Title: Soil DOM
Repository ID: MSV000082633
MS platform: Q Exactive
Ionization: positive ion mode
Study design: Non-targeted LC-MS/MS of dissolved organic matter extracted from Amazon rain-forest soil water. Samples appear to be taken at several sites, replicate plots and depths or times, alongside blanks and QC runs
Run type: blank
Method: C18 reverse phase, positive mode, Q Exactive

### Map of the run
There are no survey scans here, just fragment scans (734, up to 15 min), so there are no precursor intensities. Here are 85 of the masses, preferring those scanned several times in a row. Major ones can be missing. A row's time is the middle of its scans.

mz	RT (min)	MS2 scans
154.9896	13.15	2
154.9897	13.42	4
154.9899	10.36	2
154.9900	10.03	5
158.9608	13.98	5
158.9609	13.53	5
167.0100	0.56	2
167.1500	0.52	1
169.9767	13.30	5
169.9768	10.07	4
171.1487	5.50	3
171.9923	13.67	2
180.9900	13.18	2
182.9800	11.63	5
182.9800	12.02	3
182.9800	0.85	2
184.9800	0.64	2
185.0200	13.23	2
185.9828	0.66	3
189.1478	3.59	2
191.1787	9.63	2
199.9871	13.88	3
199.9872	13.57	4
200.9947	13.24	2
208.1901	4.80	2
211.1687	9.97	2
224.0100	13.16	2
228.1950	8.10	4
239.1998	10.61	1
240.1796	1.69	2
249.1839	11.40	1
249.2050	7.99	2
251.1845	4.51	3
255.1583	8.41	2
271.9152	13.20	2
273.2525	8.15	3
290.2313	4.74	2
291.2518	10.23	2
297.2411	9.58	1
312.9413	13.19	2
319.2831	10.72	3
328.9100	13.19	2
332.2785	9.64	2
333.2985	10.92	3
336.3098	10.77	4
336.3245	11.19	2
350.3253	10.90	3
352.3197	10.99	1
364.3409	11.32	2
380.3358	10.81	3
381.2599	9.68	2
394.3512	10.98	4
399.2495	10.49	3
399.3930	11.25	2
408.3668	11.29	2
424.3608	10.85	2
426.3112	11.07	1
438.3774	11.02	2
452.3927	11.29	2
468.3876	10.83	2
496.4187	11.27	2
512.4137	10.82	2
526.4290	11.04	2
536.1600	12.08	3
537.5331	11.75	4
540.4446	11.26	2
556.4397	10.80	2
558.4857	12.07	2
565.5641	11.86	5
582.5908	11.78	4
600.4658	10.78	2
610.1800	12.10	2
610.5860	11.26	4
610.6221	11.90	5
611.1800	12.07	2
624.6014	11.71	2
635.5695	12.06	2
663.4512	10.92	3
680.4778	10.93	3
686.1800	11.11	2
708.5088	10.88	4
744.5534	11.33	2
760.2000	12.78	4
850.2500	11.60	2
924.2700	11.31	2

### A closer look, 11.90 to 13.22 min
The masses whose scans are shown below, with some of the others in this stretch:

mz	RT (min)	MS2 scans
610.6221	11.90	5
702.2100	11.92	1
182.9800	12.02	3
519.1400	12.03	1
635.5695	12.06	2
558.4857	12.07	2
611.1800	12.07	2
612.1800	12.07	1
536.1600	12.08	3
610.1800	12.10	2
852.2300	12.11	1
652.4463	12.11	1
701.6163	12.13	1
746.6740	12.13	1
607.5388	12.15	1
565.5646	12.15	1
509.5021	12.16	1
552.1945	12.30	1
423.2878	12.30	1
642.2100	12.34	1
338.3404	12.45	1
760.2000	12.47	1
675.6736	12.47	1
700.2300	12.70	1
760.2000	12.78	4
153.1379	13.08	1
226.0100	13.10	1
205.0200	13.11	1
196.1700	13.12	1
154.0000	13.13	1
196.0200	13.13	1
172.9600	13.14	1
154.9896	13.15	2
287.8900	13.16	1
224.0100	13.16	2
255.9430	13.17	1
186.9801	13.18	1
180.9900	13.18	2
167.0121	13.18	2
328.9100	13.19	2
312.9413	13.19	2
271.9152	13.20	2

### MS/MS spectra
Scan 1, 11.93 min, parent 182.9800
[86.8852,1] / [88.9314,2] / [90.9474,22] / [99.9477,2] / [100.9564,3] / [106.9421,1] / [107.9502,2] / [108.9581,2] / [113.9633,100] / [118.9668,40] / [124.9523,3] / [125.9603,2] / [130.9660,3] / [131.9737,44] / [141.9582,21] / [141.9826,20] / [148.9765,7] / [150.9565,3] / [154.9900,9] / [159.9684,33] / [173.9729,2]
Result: Likely inorganic or metal-containing ion. Confidence 0.80.

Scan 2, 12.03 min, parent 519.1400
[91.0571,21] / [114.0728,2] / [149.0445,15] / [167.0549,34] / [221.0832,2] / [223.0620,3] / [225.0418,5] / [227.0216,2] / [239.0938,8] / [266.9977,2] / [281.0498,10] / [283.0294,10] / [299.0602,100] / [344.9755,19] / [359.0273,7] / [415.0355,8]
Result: Likely siloxane background ion. Confidence 0.95.

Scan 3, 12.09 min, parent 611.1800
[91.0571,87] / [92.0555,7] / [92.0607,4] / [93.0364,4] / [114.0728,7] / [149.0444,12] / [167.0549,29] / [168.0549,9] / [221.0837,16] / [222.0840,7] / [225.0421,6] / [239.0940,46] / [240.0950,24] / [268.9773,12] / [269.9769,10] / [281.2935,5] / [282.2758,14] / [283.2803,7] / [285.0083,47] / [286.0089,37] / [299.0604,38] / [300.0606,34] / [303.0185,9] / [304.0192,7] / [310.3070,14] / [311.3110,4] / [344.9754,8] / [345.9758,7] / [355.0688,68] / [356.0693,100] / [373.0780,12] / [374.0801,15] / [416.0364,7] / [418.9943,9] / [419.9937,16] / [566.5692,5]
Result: Likely siloxane background ion. This scan alone may not settle the call. Confidence 0.93.

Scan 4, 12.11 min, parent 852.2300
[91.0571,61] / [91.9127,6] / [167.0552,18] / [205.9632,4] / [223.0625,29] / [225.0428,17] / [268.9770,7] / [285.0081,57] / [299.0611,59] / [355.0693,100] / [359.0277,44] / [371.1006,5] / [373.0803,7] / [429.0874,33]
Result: Likely siloxane background ion. Confidence 0.95.

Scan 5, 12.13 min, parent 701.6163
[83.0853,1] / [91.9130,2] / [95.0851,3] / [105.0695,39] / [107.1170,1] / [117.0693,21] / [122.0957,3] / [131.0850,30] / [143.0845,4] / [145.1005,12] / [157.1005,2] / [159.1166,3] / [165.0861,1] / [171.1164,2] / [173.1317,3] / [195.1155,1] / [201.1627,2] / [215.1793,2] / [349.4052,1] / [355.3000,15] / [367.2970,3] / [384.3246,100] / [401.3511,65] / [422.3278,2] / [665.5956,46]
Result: Tentatively CCCCCCC(O)CCCCCCCCCCC(=O)NCc1cccc(CNC(=O)CCCCCCCCCCC(O)CCCCCC)c1 or a related isomer (C44H80N2O4, [M+H]+). Confidence 0.53. Likely class: Fatty Acyls.
Assigned peaks:
  105.0695 = C8H9+
  117.0693 = C9H9+
  131.0850 = C10H11+
  143.0845 = C11H11+
  145.1005 = C11H13+
  384.3246 = C26H42NO+
  401.3511 = C26H45N2O+
  665.5956 = C44H77N2O2+ (2 H2O lost)

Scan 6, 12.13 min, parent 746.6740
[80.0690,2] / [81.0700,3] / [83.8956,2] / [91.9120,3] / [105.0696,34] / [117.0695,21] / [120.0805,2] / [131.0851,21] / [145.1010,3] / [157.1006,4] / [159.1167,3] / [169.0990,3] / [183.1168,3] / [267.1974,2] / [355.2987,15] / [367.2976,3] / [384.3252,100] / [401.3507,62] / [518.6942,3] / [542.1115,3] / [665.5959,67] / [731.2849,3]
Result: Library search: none. Ranked ion formulas (unconfirmed): C46H88N3O4+ 0.37.

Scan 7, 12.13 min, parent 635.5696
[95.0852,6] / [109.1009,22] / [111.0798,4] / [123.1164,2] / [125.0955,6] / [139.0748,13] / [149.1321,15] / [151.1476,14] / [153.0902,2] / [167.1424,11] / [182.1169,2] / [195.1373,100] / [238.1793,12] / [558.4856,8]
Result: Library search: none. Ranked ion formulas (unconfirmed): C39H75N2O4+ 0.83. Under C39H75N2O4+: fragments: 558.4856 C36H64NO3+, 238.1793 C14H24NO2+, 195.1373 C12H19O2+, 167.1424 C11H19O+, 151.1476 C11H19+, 149.1321 C11H17+, 139.0748 C8H11O2+, 125.0955 C8H13O+, 109.1009 C8H13+, 95.0852 C7H11+.

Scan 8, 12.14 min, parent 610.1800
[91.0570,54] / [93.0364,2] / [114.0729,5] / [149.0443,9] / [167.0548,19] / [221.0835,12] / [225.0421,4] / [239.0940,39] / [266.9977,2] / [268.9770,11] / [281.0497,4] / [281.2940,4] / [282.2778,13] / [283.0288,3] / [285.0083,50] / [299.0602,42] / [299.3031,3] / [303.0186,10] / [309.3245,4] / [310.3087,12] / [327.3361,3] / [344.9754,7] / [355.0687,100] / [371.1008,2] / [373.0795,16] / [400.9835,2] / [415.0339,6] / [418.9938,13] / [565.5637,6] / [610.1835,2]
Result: Likely siloxane background ion. Confidence 0.95.

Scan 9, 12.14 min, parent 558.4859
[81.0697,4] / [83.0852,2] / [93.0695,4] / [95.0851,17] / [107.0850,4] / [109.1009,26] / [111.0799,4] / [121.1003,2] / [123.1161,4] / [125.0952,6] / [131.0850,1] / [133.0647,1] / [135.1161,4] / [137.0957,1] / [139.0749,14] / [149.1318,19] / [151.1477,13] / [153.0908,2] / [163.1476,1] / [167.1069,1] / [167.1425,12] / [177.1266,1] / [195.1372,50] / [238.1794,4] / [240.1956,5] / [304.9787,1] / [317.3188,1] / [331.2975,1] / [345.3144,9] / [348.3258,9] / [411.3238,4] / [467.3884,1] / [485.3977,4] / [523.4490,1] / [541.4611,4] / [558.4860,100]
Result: Ion formula probably C36H64NO3+. Confidence 0.63.
Assigned peaks:
  81.0697 = C6H9+
  93.0695 = C7H9+
  95.0851 = C7H11+
  107.0850 = C8H11+
  109.1009 = C8H13+
  111.0799 = C7H11O+
  123.1161 = C9H15+
  125.0952 = C8H13O+
  135.1161 = C10H15+
  139.0749 = C8H11O2+
  149.1318 = C11H17+
  151.1477 = C11H19+
  167.1425 = C11H19O+
  195.1372 = C12H19O2+
  238.1794 = C14H24NO2+
  240.1956 = C14H26NO2+
  345.3144 = C24H41O+
  348.3258 = C23H42NO+
  485.3977 = C32H53O3+ (C4H11N lost)
  541.4611 = C36H61O3+ (NH3 lost)
  558.4860 = C36H64NO3+ precursor

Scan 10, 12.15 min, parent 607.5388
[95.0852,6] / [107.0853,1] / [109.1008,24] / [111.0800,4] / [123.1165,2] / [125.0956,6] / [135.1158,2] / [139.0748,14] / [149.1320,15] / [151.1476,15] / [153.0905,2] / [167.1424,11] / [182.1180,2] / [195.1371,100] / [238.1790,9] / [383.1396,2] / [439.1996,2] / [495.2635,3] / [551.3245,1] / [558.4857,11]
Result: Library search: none. Ranked ion formulas (unconfirmed): C37H71N2O4+ 0.60. Under C37H71N2O4+: peaks explained: 558.4857 C36H64NO3+, 238.1790 C14H24NO2+, 195.1371 C12H19O2+, 167.1424 C11H19O+, 151.1476 C11H19+, 149.1320 C11H17+, 139.0748 C8H11O2+, 125.0956 C8H13O+, 109.1008 C8H13+, 95.0852 C7H11+.

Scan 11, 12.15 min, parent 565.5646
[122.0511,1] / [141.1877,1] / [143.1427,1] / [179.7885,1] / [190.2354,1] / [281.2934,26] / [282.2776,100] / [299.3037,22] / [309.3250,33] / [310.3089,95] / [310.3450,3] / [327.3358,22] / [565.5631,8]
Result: [M+H]+ of C36H72N2O2; probably N-[2-(hexadecanoylamino)ethyl]octadecanamide, CCCCCCCCCCCCCCCCCC(=O)NCCNC(=O)CCCCCCCCCCCCCCC or a near isomer. Confidence 0.73. Likely class: Fatty Acyls.
Assigned peaks:
  281.2934 = C18H37N2+
  282.2776 = C18H36NO+
  299.3037 = C18H39N2O+
  309.3250 = C20H41N2+
  310.3089 = C20H40NO+
  327.3358 = C20H43N2O+
  565.5631 = C36H73N2O2+ precursor

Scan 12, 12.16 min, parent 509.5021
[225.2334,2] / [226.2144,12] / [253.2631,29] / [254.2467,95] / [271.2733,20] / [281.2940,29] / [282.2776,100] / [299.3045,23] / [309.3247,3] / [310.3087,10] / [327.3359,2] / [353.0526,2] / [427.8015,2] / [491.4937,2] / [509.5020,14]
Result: Likely formula C32H64N2O2 ([M+H]+, ion C32H65N2O2+). Confidence 0.94.
Assigned peaks:
  253.2631 = C16H33N2+
  254.2467 = C16H32NO+
  271.2733 = C16H35N2O+
  281.2940 = C18H37N2+
  282.2776 = C18H36NO+
  299.3045 = C18H39N2O+
  310.3087 = C20H40NO+ (C12H25NO lost)
  509.5020 = C32H65N2O2+ precursor
Structure candidates for C32H64N2O2 [M+H]+, most likely first:
  N-[2-(tetradecanoylamino)ethyl]hexadecanamide, CCCCCCCCCCCCCCCC(=O)NCCNC(=O)CCCCCCCCCCCCC (0.50)
  something else (0.50)

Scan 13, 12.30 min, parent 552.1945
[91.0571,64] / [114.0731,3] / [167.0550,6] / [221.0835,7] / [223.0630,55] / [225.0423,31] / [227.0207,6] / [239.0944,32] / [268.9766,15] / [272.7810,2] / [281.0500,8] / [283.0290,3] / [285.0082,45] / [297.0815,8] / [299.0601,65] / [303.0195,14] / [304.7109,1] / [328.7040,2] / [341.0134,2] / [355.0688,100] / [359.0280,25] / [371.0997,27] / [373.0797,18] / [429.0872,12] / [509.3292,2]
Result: Likely siloxane background ion. Confidence 0.95.

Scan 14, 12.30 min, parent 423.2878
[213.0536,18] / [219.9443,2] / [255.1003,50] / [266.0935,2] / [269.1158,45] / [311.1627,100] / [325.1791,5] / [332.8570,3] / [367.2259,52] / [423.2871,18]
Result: Likely formula C28H38O3 ([M+H]+, ion C28H39O3+). Confidence 0.72.
Assigned peaks:
  213.0536 = C13H9O3+
  255.1003 = C16H15O3+ (C12H24 lost)
  269.1158 = C17H17O3+ (C11H22 lost)
  311.1627 = C20H23O3+ (C8H16 lost)
  325.1791 = C21H25O3+ (C7H14 lost)
  367.2259 = C24H31O3+ (C4H8 lost)
  423.2871 = C28H39O3+ precursor

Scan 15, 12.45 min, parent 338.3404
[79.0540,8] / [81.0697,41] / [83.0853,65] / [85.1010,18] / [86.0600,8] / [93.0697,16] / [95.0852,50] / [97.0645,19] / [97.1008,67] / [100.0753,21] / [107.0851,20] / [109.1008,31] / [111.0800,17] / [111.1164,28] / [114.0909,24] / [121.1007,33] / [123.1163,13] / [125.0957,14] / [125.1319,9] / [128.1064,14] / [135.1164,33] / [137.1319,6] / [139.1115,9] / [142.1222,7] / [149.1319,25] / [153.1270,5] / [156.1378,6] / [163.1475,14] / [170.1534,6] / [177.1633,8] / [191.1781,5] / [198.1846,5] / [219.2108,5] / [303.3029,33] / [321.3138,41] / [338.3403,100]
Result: Ion formula C22H44NO+; adduct and structure open. Possibly formed in the source. Confidence 1.00.
Assigned peaks:
  79.0540 = C6H7+
  81.0697 = C6H9+
  83.0853 = C6H11+
  85.1010 = C6H13+
  86.0600 = C4H8NO+
  93.0697 = C7H9+
  95.0852 = C7H11+
  97.0645 = C6H9O+
  97.1008 = C7H13+
  100.0753 = C5H10NO+
  107.0851 = C8H11+
  109.1008 = C8H13+
  111.0800 = C7H11O+
  111.1164 = C8H15+
  114.0909 = C6H12NO+
  121.1007 = C9H13+
  123.1163 = C9H15+
  125.0957 = C8H13O+
  125.1319 = C9H17+
  128.1064 = C7H14NO+
  135.1164 = C10H15+
  137.1319 = C10H17+
  139.1115 = C9H15O+ (C13H29N lost)
  142.1222 = C8H16NO+ (C14H28 lost)
  149.1319 = C11H17+
  153.1270 = C10H17O+ (C12H27N lost)
  156.1378 = C9H18NO+ (C13H26 lost)
  163.1475 = C12H19+
  170.1534 = C10H20NO+ (C12H24 lost)
  177.1633 = C13H21+
  198.1846 = C12H24NO+ (C10H20 lost)
  303.3029 = C22H39+ (H2O + NH3 lost)
  321.3138 = C22H41O+ (NH3 lost)
  338.3403 = C22H44NO+ precursor

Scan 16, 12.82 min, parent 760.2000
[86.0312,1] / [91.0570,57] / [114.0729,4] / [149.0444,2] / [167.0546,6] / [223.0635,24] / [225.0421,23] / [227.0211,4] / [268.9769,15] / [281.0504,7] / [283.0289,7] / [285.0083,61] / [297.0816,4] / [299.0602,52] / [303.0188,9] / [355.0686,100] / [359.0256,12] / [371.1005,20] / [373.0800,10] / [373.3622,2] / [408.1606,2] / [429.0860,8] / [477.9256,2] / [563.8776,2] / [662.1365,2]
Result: Likely siloxane background ion. Confidence 0.95.

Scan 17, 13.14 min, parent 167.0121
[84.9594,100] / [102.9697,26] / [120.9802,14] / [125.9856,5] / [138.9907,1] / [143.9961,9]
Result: Likely inorganic or metal-containing ion. Confidence 0.80.

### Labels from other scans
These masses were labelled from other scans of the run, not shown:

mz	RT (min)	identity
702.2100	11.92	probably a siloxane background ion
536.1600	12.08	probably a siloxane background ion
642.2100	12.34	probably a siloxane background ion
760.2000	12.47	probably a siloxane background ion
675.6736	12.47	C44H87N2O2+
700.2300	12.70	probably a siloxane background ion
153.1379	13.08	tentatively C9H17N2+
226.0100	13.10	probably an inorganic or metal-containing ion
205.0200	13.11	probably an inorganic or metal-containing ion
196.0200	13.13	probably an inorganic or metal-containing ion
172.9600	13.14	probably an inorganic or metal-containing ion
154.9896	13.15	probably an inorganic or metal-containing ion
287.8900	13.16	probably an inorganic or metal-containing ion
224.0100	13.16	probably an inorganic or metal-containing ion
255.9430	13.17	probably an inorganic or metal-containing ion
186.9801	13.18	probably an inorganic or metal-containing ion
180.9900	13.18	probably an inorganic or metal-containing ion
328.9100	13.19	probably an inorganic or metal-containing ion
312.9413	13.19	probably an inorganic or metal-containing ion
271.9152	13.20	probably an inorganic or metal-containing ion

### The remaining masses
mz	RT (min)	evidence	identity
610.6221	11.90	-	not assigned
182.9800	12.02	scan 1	probably an inorganic or metal-containing ion
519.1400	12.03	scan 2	probably a siloxane background ion
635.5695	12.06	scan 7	not assigned
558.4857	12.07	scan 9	tentatively C36H64NO3+
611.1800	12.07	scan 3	probably a siloxane background ion
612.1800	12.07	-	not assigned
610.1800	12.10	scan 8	probably a siloxane background ion
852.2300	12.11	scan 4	probably a siloxane background ion
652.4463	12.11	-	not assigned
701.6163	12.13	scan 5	tentatively CCCCCCC(O)CCCCCCCCCCC(=O)NCc1cccc(CNC(=O)CCCCCCCCCCC(O)CCCCCC)c1 or an isomer, C44H80N2O4 [M+H]+, usually a lab contaminant
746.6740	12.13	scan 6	not assigned
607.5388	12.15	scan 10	not assigned
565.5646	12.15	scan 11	likely N-[2-(hexadecanoylamino)ethyl]octadecanamide or an isomer, C36H72N2O2 [M+H]+, usually a lab contaminant
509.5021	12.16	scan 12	probably C32H64N2O2 [M+H]+
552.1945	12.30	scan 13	probably a siloxane background ion
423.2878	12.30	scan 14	probably C28H38O3 [M+H]+
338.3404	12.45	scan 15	C22H44NO+
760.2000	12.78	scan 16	probably a siloxane background ion
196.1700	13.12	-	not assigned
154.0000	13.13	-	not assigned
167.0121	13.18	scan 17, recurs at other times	probably an inorganic or metal-containing ion (perhaps background, or a peak's tail)